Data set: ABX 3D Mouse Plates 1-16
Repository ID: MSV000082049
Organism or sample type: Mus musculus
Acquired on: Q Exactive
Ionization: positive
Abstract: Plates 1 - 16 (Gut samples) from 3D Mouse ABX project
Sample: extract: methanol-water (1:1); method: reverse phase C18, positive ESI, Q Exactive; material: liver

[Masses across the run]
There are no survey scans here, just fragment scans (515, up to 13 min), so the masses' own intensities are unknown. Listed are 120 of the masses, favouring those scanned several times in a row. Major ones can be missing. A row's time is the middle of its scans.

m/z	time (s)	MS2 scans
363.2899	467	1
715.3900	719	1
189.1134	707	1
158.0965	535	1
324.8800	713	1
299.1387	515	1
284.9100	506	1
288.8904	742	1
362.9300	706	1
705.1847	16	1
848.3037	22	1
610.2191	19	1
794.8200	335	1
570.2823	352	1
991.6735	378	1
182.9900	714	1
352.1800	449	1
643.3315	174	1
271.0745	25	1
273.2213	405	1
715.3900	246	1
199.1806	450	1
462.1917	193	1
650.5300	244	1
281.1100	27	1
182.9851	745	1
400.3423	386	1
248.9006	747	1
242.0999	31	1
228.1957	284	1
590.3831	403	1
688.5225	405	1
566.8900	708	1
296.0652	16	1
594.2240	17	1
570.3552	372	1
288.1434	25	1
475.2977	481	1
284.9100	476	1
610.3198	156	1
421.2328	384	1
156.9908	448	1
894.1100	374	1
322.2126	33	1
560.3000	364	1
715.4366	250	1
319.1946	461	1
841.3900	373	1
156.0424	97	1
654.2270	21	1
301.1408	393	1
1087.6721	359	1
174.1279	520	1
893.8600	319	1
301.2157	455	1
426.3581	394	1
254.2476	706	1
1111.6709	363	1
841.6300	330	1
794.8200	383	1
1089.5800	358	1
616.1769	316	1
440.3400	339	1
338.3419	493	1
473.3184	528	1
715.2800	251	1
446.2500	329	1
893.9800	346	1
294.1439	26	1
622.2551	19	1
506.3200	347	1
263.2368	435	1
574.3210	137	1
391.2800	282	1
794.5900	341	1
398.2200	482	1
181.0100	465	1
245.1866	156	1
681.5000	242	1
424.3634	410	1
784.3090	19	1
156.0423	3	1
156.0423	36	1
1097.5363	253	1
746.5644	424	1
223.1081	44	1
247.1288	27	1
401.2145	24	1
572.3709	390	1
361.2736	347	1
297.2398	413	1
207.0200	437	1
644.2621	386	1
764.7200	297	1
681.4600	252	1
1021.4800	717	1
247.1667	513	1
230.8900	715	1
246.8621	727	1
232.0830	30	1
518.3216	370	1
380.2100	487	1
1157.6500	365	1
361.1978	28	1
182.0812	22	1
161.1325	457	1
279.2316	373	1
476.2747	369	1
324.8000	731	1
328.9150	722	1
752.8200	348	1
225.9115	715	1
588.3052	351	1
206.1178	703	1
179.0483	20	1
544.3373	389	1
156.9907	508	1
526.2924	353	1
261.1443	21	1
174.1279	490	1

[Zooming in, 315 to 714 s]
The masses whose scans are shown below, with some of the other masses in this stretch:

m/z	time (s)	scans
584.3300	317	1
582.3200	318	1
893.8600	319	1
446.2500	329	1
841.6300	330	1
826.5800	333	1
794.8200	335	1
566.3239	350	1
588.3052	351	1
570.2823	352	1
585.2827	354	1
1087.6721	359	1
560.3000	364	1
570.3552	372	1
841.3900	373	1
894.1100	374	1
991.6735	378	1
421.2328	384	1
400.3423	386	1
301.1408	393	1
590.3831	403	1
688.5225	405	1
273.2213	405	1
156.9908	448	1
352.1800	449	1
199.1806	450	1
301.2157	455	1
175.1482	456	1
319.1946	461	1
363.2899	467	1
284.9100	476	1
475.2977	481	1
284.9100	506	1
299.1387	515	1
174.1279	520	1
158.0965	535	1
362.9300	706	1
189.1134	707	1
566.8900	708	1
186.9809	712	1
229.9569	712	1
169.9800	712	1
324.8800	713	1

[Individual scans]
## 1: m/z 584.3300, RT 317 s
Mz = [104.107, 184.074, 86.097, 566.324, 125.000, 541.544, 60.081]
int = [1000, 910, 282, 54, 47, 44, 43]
Small ions: 104.107 C5H14NO+, 86.097 C5H12N+. Possible markers: 104.107 (choline). No confident formula. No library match.

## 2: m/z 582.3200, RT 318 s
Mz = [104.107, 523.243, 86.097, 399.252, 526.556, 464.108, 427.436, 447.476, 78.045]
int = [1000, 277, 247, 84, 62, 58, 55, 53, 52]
Tentatively the lipid PC 20:3 (C28H50NO8P, [M+Na]+). Estimated probability 0.58.
Fragment ions:
523.243: C25H41NaO8P+ (loss of C3H9N)
104.107: C5H14NO+
86.097: C5H12N+

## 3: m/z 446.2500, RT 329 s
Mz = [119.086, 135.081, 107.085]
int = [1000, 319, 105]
Small ions: 135.081 C9H11O+, 119.086 C9H11+, 107.085 C8H11+. No confident formula. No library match.

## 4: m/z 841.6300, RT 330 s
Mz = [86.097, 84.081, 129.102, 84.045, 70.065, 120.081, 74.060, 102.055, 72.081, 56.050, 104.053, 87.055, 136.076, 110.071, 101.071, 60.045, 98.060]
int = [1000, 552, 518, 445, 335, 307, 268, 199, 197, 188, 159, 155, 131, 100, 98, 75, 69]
Small ions: 136.076 C8H10NO+, 129.102 C6H13N2O+, 120.081 C8H10N+, 110.071 C5H8N3+, 102.055 C4H8NO2+, 101.071 C4H9N2O+, 98.060 C5H8NO+, 87.055 C3H7N2O+, 86.097 C5H12N+, 84.081 C5H10N+, 84.045 C4H6NO+, 74.060 C3H8NO+, 72.081 C4H10N+, 70.065 C4H8N+, 60.045 C2H6NO+, 56.050 C3H6N+. Possible markers: 120.081 (phenylalanine immonium), 86.097 (leucine or isoleucine immonium), 84.081 (lysine or pipecolate immonium). No confident formula. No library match.

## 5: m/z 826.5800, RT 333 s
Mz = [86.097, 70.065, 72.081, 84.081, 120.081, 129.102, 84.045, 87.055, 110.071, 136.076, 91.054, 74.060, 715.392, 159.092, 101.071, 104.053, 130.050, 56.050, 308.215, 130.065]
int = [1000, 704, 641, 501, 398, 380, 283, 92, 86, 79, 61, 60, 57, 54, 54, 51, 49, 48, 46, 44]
Small ions: 159.092 C10H11N2+, 136.076 C8H10NO+, 120.081 C8H10N+, 110.071 C5H8N3+, 101.071 C4H9N2O+, 91.054 C7H7+, 87.055 C3H7N2O+, 86.097 C5H12N+, 84.081 C5H10N+, 84.045 C4H6NO+, 74.060 C3H8NO+, 72.081 C4H10N+, 70.065 C4H8N+. Possible markers: 120.081 (phenylalanine immonium), 86.097 (leucine or isoleucine immonium), 84.081 (lysine or pipecolate immonium). No confident formula. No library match.

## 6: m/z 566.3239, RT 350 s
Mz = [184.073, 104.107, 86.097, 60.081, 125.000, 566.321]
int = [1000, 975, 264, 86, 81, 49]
Ion formula C28H50NNaO7P+; adduct and structure open. Estimated probability 0.98. Class: Glycerophospholipids.
Fragment ions:
566.321: C28H50NNaO7P+ (precursor)
104.107: C5H14NO+
86.097: C5H12N+
60.081: C3H10N+

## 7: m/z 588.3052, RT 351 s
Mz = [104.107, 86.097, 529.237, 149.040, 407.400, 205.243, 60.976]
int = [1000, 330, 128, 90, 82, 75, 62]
Tentatively the lipid LPC 22:7 (C30H48NO7P, [M+Na]+). Estimated probability 0.57.
Fragment ions:
104.107: C5H14NO+
86.097: C5H12N+

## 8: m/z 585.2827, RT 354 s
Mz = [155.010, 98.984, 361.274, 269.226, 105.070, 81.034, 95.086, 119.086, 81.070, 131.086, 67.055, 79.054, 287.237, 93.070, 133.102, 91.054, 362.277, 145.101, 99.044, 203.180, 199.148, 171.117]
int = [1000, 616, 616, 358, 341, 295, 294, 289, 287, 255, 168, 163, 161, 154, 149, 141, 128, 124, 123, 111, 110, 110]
Tentatively the lipid LPI 20:4 (C29H49O12P, [M+H-2H2O]+). Estimated probability 0.57.
Fragment ions:
361.274: C23H37O3+
287.237: C20H31O+
269.226: C20H29+
203.180: C15H23+
199.148: C15H19+
171.117: C13H15+
155.010: C3H8O5P+
145.101: C11H13+
133.102: C10H13+
131.086: C10H11+
119.086: C9H11+
105.070: C8H9+
99.044: C5H7O2+
98.984: H4O4P+
95.086: C7H11+
93.070: C7H9+
91.054: C7H7+
81.070: C6H9+
81.034: C5H5O+
79.054: C6H7+
67.055: C5H7+

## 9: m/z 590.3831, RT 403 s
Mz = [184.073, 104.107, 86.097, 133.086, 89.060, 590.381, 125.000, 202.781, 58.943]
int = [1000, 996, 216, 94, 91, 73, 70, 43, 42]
Ion formula C30H57NO8P+; adduct and structure open. Estimated probability 1.00. Class: Glycerophospholipids.
Fragment ions:
590.381: C30H57NO8P+ (precursor)
184.073: C5H15NO4P+
125.000: C2H6O4P+
104.107: C5H14NO+
86.097: C5H12N+

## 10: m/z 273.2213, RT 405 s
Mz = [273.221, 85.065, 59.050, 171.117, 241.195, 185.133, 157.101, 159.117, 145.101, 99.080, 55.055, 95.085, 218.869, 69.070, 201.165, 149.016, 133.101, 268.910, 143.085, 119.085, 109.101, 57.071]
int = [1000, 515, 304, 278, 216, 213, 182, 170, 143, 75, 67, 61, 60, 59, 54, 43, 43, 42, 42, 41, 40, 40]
Ion formula C19H29O+; adduct and structure open. Estimated probability 0.99.
Fragment ions:
273.221: C19H29O+ (precursor)
241.195: C18H25+ (loss of CH4O)
185.133: C14H17+ (loss of C5H12O)
171.117: C13H15+ (loss of C6H14O)
159.117: C12H15+ (loss of C7H14O)
157.101: C12H13+ (loss of C7H16O)
145.101: C11H13+ (loss of C8H16O)
143.085: C11H11+ (loss of C8H18O)
133.101: C10H13+ (loss of C9H16O)
119.085: C9H11+ (loss of C10H18O)
109.101: C8H13+ (loss of C11H16O)
99.080: C6H11O+ (loss of C13H18)
95.085: C7H11+ (loss of C12H18O)
85.065: C5H9O+ (loss of C14H20)
69.070: C5H9+
59.050: C3H7O+
57.071: C4H9+
55.055: C4H7+

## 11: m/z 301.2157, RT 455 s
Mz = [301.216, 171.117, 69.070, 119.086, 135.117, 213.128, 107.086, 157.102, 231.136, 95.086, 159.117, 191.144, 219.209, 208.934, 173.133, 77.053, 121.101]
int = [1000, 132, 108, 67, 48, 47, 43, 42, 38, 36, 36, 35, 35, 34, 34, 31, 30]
Ion formula C20H29O2+; adduct and structure open. Estimated probability 0.99.
Fragment ions:
301.216: C20H29O2+ (precursor)
213.128: C15H17O+ (loss of C5H12O)
191.144: C13H19O+ (loss of C7H10O)
173.133: C13H17+ (loss of C7H12O2)
171.117: C13H15+ (loss of C7H14O2)
159.117: C12H15+ (loss of C8H14O2)
157.102: C12H13+ (loss of C8H16O2)
135.117: C10H15+ (loss of C10H14O2)
121.101: C9H13+ (loss of C11H16O2)
119.086: C9H11+ (loss of C11H18O2)
107.086: C8H11+ (loss of C12H18O2)
95.086: C7H11+
69.070: C5H9+

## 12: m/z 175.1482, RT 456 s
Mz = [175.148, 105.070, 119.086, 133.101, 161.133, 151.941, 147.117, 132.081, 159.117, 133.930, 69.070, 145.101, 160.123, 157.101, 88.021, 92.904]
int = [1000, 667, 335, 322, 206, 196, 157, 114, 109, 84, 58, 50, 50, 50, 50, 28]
Ion formula C13H19+; adduct and structure open. Estimated probability 1.00.
Fragment ions:
175.148: C13H19+ (precursor)
161.133: C12H17+ (loss of CH2)
159.117: C12H15+ (loss of CH4)
147.117: C11H15+ (loss of C2H4)
145.101: C11H13+ (loss of C2H6)
133.101: C10H13+ (loss of C3H6)
119.086: C9H11+ (loss of C4H8)
105.070: C8H9+ (loss of C5H10)
69.070: C5H9+ (loss of C8H10)

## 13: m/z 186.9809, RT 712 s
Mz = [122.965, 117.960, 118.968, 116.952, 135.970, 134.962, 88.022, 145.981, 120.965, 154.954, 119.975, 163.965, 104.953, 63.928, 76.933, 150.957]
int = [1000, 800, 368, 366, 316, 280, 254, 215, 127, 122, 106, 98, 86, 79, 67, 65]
Likely inorganic or metal-containing ion. Estimated probability 0.80.

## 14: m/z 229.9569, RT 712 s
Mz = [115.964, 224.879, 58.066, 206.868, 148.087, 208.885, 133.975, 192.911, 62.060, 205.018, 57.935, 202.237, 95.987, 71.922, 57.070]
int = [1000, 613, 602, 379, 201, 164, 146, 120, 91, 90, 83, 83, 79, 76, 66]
Likely inorganic or metal-containing ion. Estimated probability 0.80.

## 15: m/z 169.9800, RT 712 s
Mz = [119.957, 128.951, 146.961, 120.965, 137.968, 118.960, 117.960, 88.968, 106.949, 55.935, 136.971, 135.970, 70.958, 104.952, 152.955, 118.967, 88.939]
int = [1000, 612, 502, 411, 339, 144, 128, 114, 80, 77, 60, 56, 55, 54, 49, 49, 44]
Likely inorganic or metal-containing ion. Estimated probability 0.80.

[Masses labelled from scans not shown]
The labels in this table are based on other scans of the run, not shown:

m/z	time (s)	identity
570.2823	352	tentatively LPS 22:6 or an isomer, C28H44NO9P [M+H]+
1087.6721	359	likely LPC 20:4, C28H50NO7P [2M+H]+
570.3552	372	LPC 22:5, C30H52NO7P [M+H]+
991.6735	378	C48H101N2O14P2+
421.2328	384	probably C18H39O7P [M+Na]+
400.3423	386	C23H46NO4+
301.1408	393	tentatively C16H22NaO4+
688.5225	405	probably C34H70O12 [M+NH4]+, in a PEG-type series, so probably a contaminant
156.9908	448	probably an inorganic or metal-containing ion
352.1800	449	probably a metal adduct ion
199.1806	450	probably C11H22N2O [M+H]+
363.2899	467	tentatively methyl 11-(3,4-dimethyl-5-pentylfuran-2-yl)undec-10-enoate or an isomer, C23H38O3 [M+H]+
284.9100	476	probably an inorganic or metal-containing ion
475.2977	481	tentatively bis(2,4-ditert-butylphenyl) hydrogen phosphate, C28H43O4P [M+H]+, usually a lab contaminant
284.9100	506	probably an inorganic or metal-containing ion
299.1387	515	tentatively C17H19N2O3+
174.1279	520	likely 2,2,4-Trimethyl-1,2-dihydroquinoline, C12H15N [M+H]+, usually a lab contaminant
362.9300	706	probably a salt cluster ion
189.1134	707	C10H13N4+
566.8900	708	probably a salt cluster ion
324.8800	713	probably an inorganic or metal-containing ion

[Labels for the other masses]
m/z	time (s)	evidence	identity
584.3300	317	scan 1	not assigned
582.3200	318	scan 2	tentatively PC 20:3, C28H50NO8P [M+Na]+
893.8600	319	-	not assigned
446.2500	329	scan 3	not assigned
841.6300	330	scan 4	not assigned
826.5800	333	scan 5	not assigned
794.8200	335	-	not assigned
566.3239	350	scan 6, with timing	C28H50NNaO7P+, though it may just be [M+H]+ of the molecule that gives 588.3052 (tentatively LPC 22:7)
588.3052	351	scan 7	tentatively LPC 22:7, C30H48NO7P [M+Na]+
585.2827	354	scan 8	tentatively LPI 20:4, C29H49O12P [M+H-2H2O]+
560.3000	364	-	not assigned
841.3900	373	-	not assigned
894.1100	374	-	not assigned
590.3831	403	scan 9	C30H57NO8P+
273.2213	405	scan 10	C19H29O+
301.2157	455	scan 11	C20H29O2+
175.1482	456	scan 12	C13H19+
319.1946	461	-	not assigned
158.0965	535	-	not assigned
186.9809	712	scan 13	probably an inorganic or metal-containing ion
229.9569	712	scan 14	probably an inorganic or metal-containing ion
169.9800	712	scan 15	probably an inorganic or metal-containing ion